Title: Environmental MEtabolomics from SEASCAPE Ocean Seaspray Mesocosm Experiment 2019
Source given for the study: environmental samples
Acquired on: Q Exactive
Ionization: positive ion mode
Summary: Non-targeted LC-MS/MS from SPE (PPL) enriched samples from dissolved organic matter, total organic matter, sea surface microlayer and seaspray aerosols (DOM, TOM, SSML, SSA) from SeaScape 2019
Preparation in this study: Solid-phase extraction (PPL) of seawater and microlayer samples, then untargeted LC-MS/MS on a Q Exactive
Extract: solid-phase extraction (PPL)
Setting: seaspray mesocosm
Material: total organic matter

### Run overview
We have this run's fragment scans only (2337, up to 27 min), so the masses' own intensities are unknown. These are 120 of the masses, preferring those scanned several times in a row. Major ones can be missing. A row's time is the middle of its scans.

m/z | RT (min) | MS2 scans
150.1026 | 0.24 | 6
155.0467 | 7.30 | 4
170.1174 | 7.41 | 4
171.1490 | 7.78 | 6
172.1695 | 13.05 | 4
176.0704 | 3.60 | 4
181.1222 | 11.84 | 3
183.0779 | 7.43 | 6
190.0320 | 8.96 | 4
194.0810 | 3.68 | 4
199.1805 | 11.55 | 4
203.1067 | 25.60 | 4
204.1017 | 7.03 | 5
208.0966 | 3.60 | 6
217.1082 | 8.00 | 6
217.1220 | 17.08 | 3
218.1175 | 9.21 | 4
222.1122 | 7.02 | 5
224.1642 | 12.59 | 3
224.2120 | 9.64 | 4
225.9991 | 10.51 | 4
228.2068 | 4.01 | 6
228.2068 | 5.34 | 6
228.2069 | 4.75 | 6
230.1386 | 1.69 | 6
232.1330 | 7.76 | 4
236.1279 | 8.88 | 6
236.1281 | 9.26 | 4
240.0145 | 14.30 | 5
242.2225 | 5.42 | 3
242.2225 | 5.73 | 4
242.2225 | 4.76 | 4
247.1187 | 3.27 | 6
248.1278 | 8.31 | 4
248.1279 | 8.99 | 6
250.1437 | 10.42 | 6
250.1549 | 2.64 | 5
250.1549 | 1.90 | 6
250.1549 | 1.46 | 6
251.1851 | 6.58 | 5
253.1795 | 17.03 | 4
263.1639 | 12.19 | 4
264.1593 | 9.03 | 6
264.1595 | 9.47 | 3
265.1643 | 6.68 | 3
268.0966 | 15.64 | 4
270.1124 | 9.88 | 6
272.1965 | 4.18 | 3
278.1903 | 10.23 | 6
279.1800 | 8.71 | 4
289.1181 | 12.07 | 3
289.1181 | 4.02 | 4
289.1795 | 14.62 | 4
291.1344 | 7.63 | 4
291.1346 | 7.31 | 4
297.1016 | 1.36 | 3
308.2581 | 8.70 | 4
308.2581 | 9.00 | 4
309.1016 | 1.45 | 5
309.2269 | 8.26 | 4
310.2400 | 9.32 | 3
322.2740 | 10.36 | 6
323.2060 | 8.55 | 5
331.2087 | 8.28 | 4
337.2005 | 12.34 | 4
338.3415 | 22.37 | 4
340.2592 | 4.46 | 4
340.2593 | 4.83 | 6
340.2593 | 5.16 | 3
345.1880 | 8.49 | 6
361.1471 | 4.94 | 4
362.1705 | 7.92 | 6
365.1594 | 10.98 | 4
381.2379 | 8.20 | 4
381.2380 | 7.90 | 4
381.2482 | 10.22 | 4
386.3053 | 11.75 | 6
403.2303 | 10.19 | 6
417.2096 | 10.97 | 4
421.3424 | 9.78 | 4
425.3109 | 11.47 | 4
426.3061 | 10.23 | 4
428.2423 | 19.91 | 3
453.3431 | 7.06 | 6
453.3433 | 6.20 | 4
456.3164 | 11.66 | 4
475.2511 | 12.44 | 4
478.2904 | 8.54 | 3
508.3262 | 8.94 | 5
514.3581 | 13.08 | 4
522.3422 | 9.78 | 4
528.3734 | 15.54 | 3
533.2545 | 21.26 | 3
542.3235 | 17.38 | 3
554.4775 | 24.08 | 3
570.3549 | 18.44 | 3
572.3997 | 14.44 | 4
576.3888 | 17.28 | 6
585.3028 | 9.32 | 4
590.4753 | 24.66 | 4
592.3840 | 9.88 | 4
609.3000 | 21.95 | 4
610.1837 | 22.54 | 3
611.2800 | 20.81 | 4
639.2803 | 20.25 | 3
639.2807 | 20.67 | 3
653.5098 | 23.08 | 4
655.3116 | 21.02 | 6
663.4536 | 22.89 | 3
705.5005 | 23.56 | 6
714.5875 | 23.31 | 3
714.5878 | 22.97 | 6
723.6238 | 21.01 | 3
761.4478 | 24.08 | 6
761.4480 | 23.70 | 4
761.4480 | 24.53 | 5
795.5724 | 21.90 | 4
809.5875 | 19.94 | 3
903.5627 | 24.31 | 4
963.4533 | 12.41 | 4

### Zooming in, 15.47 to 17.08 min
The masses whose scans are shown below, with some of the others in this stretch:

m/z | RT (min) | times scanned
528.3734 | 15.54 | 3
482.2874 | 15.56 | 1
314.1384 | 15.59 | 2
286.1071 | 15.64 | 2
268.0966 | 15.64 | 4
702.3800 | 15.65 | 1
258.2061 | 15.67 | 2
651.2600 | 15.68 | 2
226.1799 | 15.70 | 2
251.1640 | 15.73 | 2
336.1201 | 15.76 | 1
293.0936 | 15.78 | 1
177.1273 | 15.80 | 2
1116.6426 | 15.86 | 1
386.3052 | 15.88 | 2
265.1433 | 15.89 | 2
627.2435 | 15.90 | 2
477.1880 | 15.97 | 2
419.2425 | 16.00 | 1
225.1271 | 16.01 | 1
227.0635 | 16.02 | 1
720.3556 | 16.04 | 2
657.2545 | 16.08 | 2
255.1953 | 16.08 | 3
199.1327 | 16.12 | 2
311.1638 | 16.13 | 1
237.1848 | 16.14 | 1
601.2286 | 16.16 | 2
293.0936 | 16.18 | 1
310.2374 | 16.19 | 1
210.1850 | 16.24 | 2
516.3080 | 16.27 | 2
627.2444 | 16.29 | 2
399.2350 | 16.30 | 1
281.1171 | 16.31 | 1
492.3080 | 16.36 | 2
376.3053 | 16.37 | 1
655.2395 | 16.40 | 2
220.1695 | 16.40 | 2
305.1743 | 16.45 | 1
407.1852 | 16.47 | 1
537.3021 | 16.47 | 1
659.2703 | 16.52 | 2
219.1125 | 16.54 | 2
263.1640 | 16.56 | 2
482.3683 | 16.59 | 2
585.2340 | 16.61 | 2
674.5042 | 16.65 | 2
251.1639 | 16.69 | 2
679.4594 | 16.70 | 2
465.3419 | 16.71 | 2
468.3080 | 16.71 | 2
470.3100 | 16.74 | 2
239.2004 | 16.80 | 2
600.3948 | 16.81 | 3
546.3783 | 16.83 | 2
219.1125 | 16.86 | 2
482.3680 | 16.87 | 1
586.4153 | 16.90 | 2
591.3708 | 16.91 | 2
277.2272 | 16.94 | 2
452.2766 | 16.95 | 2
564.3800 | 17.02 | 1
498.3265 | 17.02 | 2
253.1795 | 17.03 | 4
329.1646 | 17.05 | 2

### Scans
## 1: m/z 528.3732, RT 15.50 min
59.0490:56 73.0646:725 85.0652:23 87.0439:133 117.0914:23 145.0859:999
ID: Ion C25H54NO10+, likely [M+NH4]+ of C25H50O10; structure open. Confidence 0.84.
Assigned peaks:
  59.0490: C3H7O+
  73.0646: C4H9O+
  87.0439: C4H7O2+
  145.0859: C7H13O3+

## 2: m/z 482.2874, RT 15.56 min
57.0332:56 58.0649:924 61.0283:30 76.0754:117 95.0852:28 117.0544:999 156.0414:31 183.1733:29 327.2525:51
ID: Ion C22H45NO8P+, likely [M+H]+ of C22H44NO8P; structure open. Confidence 0.91.
Assigned peaks:
  57.0332: C3H5O+
  58.0649: C3H8N+
  76.0754: C3H10NO+
  117.0544: C5H9O3+
  327.2525: C19H35O4+

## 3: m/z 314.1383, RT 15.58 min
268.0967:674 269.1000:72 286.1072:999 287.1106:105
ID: Likely Coumarin 314, CCOC(=O)c1cc2cc3c4c(c2oc1=O)CCCN4CCC3 (C18H19NO4, [M+H]+). Confidence 0.86. Class: Coumarins and derivatives.
Candidates for C18H19NO4 [M+H]+, with the chance of each:
  Coumarin 314, CCOC(=O)c1cc2cc3c4c(c2oc1=O)CCCN4CCC3 (86%)
  other (14%)
Assigned peaks:
  268.0967: C16H14NO3+
  286.1072: C16H16NO4+

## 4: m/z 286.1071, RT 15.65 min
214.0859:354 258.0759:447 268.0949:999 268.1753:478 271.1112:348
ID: Composition C16H16NO4+; not identified further. This scan alone may not settle the call.

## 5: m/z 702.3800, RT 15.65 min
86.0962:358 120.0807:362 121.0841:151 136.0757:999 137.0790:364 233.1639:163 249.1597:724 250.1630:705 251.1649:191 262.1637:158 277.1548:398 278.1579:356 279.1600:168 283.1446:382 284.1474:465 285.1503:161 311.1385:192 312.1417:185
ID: By mass alone: 136.0757 C8H10NO+, 120.0807 C8H10N+, 86.0962 C5H12N+.

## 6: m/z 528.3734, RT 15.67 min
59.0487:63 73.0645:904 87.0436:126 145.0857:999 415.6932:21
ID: Ion C25H54NO10+, likely [M+NH4]+ of C25H50O10; structure open. Confidence 0.84.
Assigned peaks:
  59.0487: C3H7O+
  73.0645: C4H9O+
  87.0436: C4H7O2+
  145.0857: C7H13O3+

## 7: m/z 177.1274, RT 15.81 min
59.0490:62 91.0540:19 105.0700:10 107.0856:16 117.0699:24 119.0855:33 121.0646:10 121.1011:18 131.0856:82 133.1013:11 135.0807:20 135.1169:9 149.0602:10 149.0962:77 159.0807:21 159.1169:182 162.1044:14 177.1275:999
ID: Composition C12H17O+; not identified further. Confidence 1.00.
Assigned peaks:
  59.0490: C3H7O+
  91.0540: C7H7+
  105.0700: C8H9+
  107.0856: C8H11+
  117.0699: C9H9+
  119.0855: C9H11+
  121.0646: C8H9O+
  121.1011: C9H13+
  131.0856: C10H11+
  133.1013: C10H13+
  135.0807: C9H11O+
  135.1169: C10H15+
  149.0962: C10H13O+
  159.1169: C12H15+
  177.1275: C12H17O+ (precursor)

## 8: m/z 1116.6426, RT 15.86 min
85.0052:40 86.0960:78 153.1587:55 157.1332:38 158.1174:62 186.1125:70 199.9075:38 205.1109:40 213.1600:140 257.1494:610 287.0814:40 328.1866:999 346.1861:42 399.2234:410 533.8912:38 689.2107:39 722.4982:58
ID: By mass alone: 158.1174 C8H16NO2+, 86.0960 C5H12N+.

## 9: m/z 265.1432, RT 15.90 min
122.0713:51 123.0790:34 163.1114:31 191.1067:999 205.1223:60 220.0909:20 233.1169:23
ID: Composition C15H21O4+; not identified further. Confidence 1.00.
Assigned peaks:
  191.1067: C12H15O2+
  205.1223: C13H17O2+

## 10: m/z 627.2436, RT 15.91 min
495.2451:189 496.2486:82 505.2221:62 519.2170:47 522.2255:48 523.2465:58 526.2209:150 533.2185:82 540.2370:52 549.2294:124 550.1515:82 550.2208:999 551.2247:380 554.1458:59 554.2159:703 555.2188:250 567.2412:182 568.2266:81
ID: Ion C31H40NaO12+, likely [M+Na]+ of C31H40O12; structure open. This scan alone may not settle the call. Confidence 0.79.
Assigned peaks:
  505.2221: C30H33O7+
  526.2209: C29H34O9+•
  533.2185: C31H33O8+
  550.2208: C31H34O9+•
  554.2159: C30H34O10+•

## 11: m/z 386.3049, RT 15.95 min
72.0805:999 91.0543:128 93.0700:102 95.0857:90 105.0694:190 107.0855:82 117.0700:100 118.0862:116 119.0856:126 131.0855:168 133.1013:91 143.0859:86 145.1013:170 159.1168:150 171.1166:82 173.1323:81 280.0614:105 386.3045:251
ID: Composition C25H40NO2+; not identified further. Confidence 0.96.
Assigned peaks:
  72.0805: C4H10N+
  91.0543: C7H7+
  93.0700: C7H9+
  95.0857: C7H11+
  105.0694: C8H9+
  107.0855: C8H11+
  117.0700: C9H9+
  118.0862: C5H12NO2+
  119.0856: C9H11+
  131.0855: C10H11+
  133.1013: C10H13+
  143.0859: C11H11+
  145.1013: C11H13+
  159.1168: C12H15+
  171.1166: C13H15+
  173.1323: C13H17+
  386.3045: C25H40NO2+ (precursor)

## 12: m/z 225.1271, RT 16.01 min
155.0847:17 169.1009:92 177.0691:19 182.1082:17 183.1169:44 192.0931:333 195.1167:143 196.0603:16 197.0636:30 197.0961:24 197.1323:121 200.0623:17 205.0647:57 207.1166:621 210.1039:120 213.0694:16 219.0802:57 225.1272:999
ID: Composition C16H17O+; not identified further. Confidence 0.99.
Assigned peaks:
  169.1009: C13H13+
  183.1169: C14H15+
  192.0931: C15H12+•
  195.1167: C15H15+
  197.1323: C15H17+
  207.1166: C16H15+
  210.1039: C15H14O+•
  225.1272: C16H17O+ (precursor)

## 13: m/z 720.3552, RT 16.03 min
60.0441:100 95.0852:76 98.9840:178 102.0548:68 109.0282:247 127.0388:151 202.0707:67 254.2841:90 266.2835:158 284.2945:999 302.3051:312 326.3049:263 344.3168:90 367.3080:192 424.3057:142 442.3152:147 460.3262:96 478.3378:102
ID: By mass alone: 127.0388 C6H7O3+, 109.0282 C6H5O2+, 102.0548 C4H8NO2+, 95.0852 C7H11+, 60.0441 C2H6NO+. Candidate ion formulas, none certain: C30H59NO16P+, score 0.20.

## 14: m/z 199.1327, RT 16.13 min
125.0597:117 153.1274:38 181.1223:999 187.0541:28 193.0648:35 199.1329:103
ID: Composition C11H19O3+; not identified further. Confidence 1.00.
Assigned peaks:
  125.0597: C7H9O2+
  181.1223: C11H17O2+
  199.1329: C11H19O3+ (precursor)

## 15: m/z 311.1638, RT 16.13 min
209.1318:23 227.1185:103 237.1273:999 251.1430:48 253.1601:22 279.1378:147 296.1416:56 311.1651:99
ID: Composition C20H23O3+; not identified further. Confidence 1.00.
Assigned peaks:
  237.1273: C17H17O+
  251.1430: C18H19O+
  279.1378: C19H19O2+
  311.1651: C20H23O3+ (precursor)

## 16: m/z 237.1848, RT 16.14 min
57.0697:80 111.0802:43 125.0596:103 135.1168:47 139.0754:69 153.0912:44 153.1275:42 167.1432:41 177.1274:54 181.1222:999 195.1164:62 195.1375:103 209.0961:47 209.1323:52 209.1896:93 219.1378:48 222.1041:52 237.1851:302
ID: Ion C15H25O2+, likely [M+H]+ of C15H24O2; structure open. Confidence 0.92.
Assigned peaks:
  57.0697: C4H9+
  111.0802: C7H11O+
  125.0596: C7H9O2+
  135.1168: C10H15+
  139.0754: C8H11O2+
  153.0912: C9H13O2+
  153.1275: C10H17O+
  167.1432: C11H19O+
  177.1274: C12H17O+
  181.1222: C11H17O2+
  195.1375: C12H19O2+
  209.1896: C14H25O+
  237.1851: C15H25O2+ (precursor)

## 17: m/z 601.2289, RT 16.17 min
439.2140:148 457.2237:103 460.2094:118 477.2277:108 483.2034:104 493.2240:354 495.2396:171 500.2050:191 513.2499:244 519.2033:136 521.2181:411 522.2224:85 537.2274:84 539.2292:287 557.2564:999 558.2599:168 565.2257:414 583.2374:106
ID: Ion C32H33N4O8+, likely [M+H]+ of C32H32N4O8; structure open. This scan alone may not settle the call. Confidence 0.77.
Assigned peaks:
  457.2237: C27H29N4O3+
  460.2094: C26H28N4O4+•
  483.2034: C28H27N4O4+
  493.2240: C30H29N4O3+
  495.2396: C30H31N4O3+
  513.2499: C30H33N4O4+
  519.2033: C31H27N4O4+
  539.2292: C31H31N4O5+

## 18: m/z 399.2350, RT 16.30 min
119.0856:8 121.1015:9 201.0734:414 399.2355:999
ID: Candidate ion formulas, none certain: C25H35O2S+, score 0.57; C19H36NaO7+, score 0.35.

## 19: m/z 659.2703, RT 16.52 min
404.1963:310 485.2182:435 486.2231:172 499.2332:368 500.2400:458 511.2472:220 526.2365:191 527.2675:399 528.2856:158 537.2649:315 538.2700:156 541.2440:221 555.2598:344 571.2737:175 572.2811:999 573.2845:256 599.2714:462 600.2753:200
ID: Ion C35H39N4O9+, likely [M+H]+ of C35H38N4O9; structure open. This scan alone may not settle the call. Confidence 0.71.
Assigned peaks:
  404.1963: C24H26N3O3+
  527.2675: C33H37NO5+•
  528.2856: C32H38N3O4+

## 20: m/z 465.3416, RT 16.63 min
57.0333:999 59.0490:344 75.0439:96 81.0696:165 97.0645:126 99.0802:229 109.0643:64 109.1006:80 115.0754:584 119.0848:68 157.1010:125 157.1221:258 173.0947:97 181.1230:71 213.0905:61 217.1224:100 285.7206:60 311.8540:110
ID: Ion C24H49O8+, likely [M+H]+ of C24H48O8; structure open. Confidence 0.85. Class: Organooxygen compounds.
Candidates, with the chance of each:
  C=CCOCC(C)OCC(C)OCC(C)OCC(C)OCC(C)OCC(C)OCC(C)O as [M+H]+ (in silico) (16%)
  PPG (8), CC(O)COC(C)COC(C)COC(C)COC(C)COC(C)COC(C)COC(C)CO as [M+H-H2O]+ (10%)
  other (74%)
Assigned peaks:
  57.0333: C3H5O+
  59.0490: C3H7O+
  75.0439: C3H7O2+
  81.0696: C6H9+
  97.0645: C6H9O+
  99.0802: C6H11O+
  109.0643: C7H9O+
  109.1006: C8H13+
  115.0754: C6H11O2+
  119.0848: C9H11+
  157.1010: C12H13+
  157.1221: C9H17O2+
  181.1230: C11H17O2+
  217.1224: C14H17O2+

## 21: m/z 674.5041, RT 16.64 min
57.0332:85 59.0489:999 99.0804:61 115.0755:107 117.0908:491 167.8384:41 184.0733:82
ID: [M+NH4]+ of C33H68O12: PPG (11), CC(O)COC(C)COC(C)COC(C)COC(C)COC(C)COC(C)COC(C)COC(C)COC(C)COC(C)CO. Confidence 0.93.
Candidates for C33H68O12 [M+NH4]+, with the chance of each:
  PPG (11), CC(O)COC(C)COC(C)COC(C)COC(C)COC(C)COC(C)COC(C)COC(C)COC(C)COC(C)CO (93%)
  other (7%)
Assigned peaks:
  57.0332: C3H5O+
  59.0489: C3H7O+
  99.0804: C6H11O+
  115.0755: C6H11O2+
  117.0908: C6H13O2+

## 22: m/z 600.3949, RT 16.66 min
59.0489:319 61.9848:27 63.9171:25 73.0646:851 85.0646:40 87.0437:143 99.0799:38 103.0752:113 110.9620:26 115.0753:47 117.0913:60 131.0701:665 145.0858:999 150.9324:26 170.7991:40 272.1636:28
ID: Ion C28H58NO12+, likely [M+NH4]+ of C28H54O12; structure open. Confidence 0.98.
Assigned peaks:
  59.0489: C3H7O+
  73.0646: C4H9O+
  87.0437: C4H7O2+
  103.0752: C5H11O2+
  115.0753: C6H11O2+
  117.0913: C6H13O2+
  131.0701: C6H11O3+
  145.0858: C7H13O3+

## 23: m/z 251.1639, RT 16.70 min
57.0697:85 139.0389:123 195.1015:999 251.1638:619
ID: Tentatively 3,5-Di-Tert-Butyl-4-Hydroxybenzoic Acid, CC(C)(C)c1cc(C(=O)O)cc(C(C)(C)C)c1O (C15H22O3, [M+H]+). Confidence 0.57.
Candidates for C15H22O3 [M+H]+, with the chance of each:
  3,5-Di-Tert-Butyl-4-Hydroxybenzoic Acid, CC(C)(C)c1cc(C(=O)O)cc(C(C)(C)C)c1O (57%)
  other (43%)
Assigned peaks:
  57.0697: C4H9+
  139.0389: C7H7O3+
  195.1015: C11H15O3+
  251.1638: C15H23O3+ (precursor)

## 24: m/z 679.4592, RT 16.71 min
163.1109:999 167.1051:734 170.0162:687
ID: Elutes with scan 21, and the two masses fit one molecule, C33H68O12, as [M+NH4]+ there and [M+Na]+ here. Likely PPG (11), CC(O)COC(C)COC(C)COC(C)COC(C)COC(C)COC(C)COC(C)COC(C)COC(C)COC(C)CO (C33H68O12, [M+Na]+). Another ion of the same compound would help confirm this. Confidence 0.88.
Assigned peaks:
  163.1109: C11H15O+
  167.1051: C8H16NaO2+

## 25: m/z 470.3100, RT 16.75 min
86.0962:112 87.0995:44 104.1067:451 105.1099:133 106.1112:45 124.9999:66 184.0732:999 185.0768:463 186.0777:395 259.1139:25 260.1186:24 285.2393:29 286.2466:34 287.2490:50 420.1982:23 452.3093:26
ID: By mass alone: 104.1067 C5H14NO+, 86.0962 C5H12N+.

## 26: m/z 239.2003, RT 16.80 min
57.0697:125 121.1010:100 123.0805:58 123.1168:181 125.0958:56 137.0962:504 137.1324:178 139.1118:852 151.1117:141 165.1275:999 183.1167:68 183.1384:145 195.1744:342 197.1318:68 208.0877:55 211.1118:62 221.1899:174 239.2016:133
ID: Composition C15H27O2+; not identified further. Confidence 1.00.
Assigned peaks:
  57.0697: C4H9+
  121.1010: C9H13+
  123.0805: C8H11O+
  123.1168: C9H15+
  125.0958: C8H13O+
  137.0962: C9H13O+
  137.1324: C10H17+
  139.1118: C9H15O+
  151.1117: C10H15O+
  165.1275: C11H17O+
  183.1384: C11H19O2+
  195.1744: C13H23O+
  221.1899: C15H25O+
  239.2016: C15H27O2+ (precursor)

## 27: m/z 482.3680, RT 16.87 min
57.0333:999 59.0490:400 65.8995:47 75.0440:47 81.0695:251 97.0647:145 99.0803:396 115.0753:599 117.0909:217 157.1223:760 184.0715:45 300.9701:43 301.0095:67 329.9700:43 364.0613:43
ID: Ion C24H52NO8+, likely [M+NH4]+ of C24H48O8; structure open. Confidence 0.89.
Candidates for C24H48O8 [M+NH4]+, with the chance of each:
  C=CCOCC(C)OCC(C)OCC(C)OCC(C)OCC(C)OCC(C)OCC(C)O (in silico) (22%)
  other (78%)
Assigned peaks:
  57.0333: C3H5O+
  59.0490: C3H7O+
  75.0440: C3H7O2+
  81.0695: C6H9+
  97.0647: C6H9O+
  99.0803: C6H11O+
  115.0753: C6H11O2+
  117.0909: C6H13O2+
  157.1223: C9H17O2+

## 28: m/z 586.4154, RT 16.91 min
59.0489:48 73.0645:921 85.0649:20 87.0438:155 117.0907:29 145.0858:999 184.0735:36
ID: Ion C28H60NO11+, likely [M+NH4]+ of C28H56O11; structure open. Confidence 0.77.
Assigned peaks:
  59.0489: C3H7O+
  73.0645: C4H9O+
  87.0438: C4H7O2+
  145.0858: C7H13O3+

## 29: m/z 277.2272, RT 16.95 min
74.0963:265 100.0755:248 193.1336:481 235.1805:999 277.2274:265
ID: Tentatively 3-[2,6-di(propan-2-yl)phenyl]-1,1-diethylurea, CCN(CC)C(=O)Nc1c(C(C)C)cccc1C(C)C (C17H28N2O, [M+H]+). Confidence 0.66. Class: Benzene and substituted derivatives.
Candidates for C17H28N2O [M+H]+, with the chance of each:
  3-[2,6-di(propan-2-yl)phenyl]-1,1-diethylurea, CCN(CC)C(=O)Nc1c(C(C)C)cccc1C(C)C (66%)
  other (34%)
Assigned peaks:
  74.0963: C4H12N+
  100.0755: C5H10NO+
  193.1336: C11H17N2O+
  235.1805: C14H23N2O+
  277.2274: C17H29N2O+ (precursor)

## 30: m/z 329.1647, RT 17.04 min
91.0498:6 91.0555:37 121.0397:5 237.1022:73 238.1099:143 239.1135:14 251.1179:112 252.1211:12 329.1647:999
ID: Ion C22H21N2O+, likely [M+H]+ of C22H20N2O; structure open. Confidence 0.88.
Assigned peaks:
  237.1022: C15H13N2O+
  238.1099: C15H14N2O+•
  251.1179: C16H15N2O+
  329.1647: C22H21N2O+ (precursor)

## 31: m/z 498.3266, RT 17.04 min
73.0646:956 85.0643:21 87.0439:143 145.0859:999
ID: Ion C23H48NO10+, likely [M+NH4]+ of C23H44O10; structure open. Confidence 0.91.
Assigned peaks:
  73.0646: C4H9O+
  87.0439: C4H7O2+
  145.0859: C7H13O3+

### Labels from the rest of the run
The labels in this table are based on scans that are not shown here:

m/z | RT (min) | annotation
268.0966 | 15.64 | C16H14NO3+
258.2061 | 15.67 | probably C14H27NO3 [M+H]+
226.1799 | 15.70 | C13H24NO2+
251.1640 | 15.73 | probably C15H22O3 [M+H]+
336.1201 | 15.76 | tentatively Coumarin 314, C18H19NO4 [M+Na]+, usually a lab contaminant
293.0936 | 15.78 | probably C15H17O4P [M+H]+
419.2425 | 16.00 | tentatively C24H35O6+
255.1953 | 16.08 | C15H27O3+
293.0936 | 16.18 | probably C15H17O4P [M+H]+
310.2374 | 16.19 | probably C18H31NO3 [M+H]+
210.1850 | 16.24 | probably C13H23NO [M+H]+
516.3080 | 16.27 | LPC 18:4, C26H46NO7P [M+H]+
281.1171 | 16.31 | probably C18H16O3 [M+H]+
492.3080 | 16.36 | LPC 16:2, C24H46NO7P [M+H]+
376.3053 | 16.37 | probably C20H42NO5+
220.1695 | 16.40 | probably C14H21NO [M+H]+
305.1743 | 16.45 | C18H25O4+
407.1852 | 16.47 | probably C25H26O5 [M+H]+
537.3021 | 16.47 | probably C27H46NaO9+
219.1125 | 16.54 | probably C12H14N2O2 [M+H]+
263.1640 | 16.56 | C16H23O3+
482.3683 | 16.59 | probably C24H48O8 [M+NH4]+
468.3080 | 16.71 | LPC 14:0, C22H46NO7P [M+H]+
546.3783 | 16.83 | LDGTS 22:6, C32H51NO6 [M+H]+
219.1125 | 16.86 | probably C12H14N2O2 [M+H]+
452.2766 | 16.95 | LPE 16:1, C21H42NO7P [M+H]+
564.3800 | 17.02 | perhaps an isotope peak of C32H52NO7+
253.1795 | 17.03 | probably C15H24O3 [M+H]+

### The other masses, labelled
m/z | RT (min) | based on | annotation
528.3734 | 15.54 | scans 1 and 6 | probably C25H50O10 [M+NH4]+
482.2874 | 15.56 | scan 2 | probably C22H44NO8P [M+H]+
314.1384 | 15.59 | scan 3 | likely Coumarin 314, C18H19NO4 [M+H]+, usually a lab contaminant
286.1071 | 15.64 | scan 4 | probably C16H16NO4+
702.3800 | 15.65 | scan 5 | unassigned
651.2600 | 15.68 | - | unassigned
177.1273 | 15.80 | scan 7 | C12H17O+
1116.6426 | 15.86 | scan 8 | unassigned
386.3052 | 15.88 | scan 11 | C25H40NO2+
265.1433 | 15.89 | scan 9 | C15H21O4+
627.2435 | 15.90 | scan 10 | probably C31H40O12 [M+Na]+
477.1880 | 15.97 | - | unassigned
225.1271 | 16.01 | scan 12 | C16H17O+
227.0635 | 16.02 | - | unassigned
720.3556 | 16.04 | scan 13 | unassigned
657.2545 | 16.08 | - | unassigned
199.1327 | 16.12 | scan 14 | C11H19O3+
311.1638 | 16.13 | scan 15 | C20H23O3+
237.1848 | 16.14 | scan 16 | probably C15H24O2 [M+H]+
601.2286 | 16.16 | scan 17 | probably C32H32N4O8 [M+H]+
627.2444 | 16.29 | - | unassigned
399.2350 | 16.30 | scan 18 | unassigned
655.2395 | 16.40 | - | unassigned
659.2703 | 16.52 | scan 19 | probably C35H38N4O9 [M+H]+
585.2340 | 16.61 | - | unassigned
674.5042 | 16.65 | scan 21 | PPG (11), C33H68O12 [M+NH4]+, usually a lab contaminant
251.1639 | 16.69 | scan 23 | tentatively 3,5-Di-Tert-Butyl-4-Hydroxybenzoic Acid, C15H22O3 [M+H]+, usually a lab contaminant
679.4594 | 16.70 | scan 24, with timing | probably [M+Na]+ of the molecule that gives 674.5042 (PPG (11)), usually a lab contaminant
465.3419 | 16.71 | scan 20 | probably C24H48O8 [M+H]+
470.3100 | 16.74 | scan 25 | unassigned
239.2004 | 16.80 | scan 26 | C15H27O2+
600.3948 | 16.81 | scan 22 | probably C28H54O12 [M+NH4]+
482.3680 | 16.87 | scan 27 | probably C24H48O8 [M+NH4]+
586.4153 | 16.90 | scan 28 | probably C28H56O11 [M+NH4]+
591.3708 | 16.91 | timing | probably [M+Na]+ of the molecule that gives 586.4153 (C28H56O11)
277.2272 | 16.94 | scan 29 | tentatively 3-[2,6-di(propan-2-yl)phenyl]-1,1-diethylurea, C17H28N2O [M+H]+
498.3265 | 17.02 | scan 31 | probably C23H44O10 [M+NH4]+
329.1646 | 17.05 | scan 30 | probably C22H20N2O [M+H]+

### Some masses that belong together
- At 16.65 min, 2 masses probably come from one molecule, PPG (11) (C33H68O12), usually a lab contaminant: 674.5042 [M+NH4]+ and 679.4594 [M+Na]+.
- At 16.90 min, 2 masses probably come from one molecule, C28H56O11: 586.4153 [M+NH4]+ and 591.3708 [M+Na]+.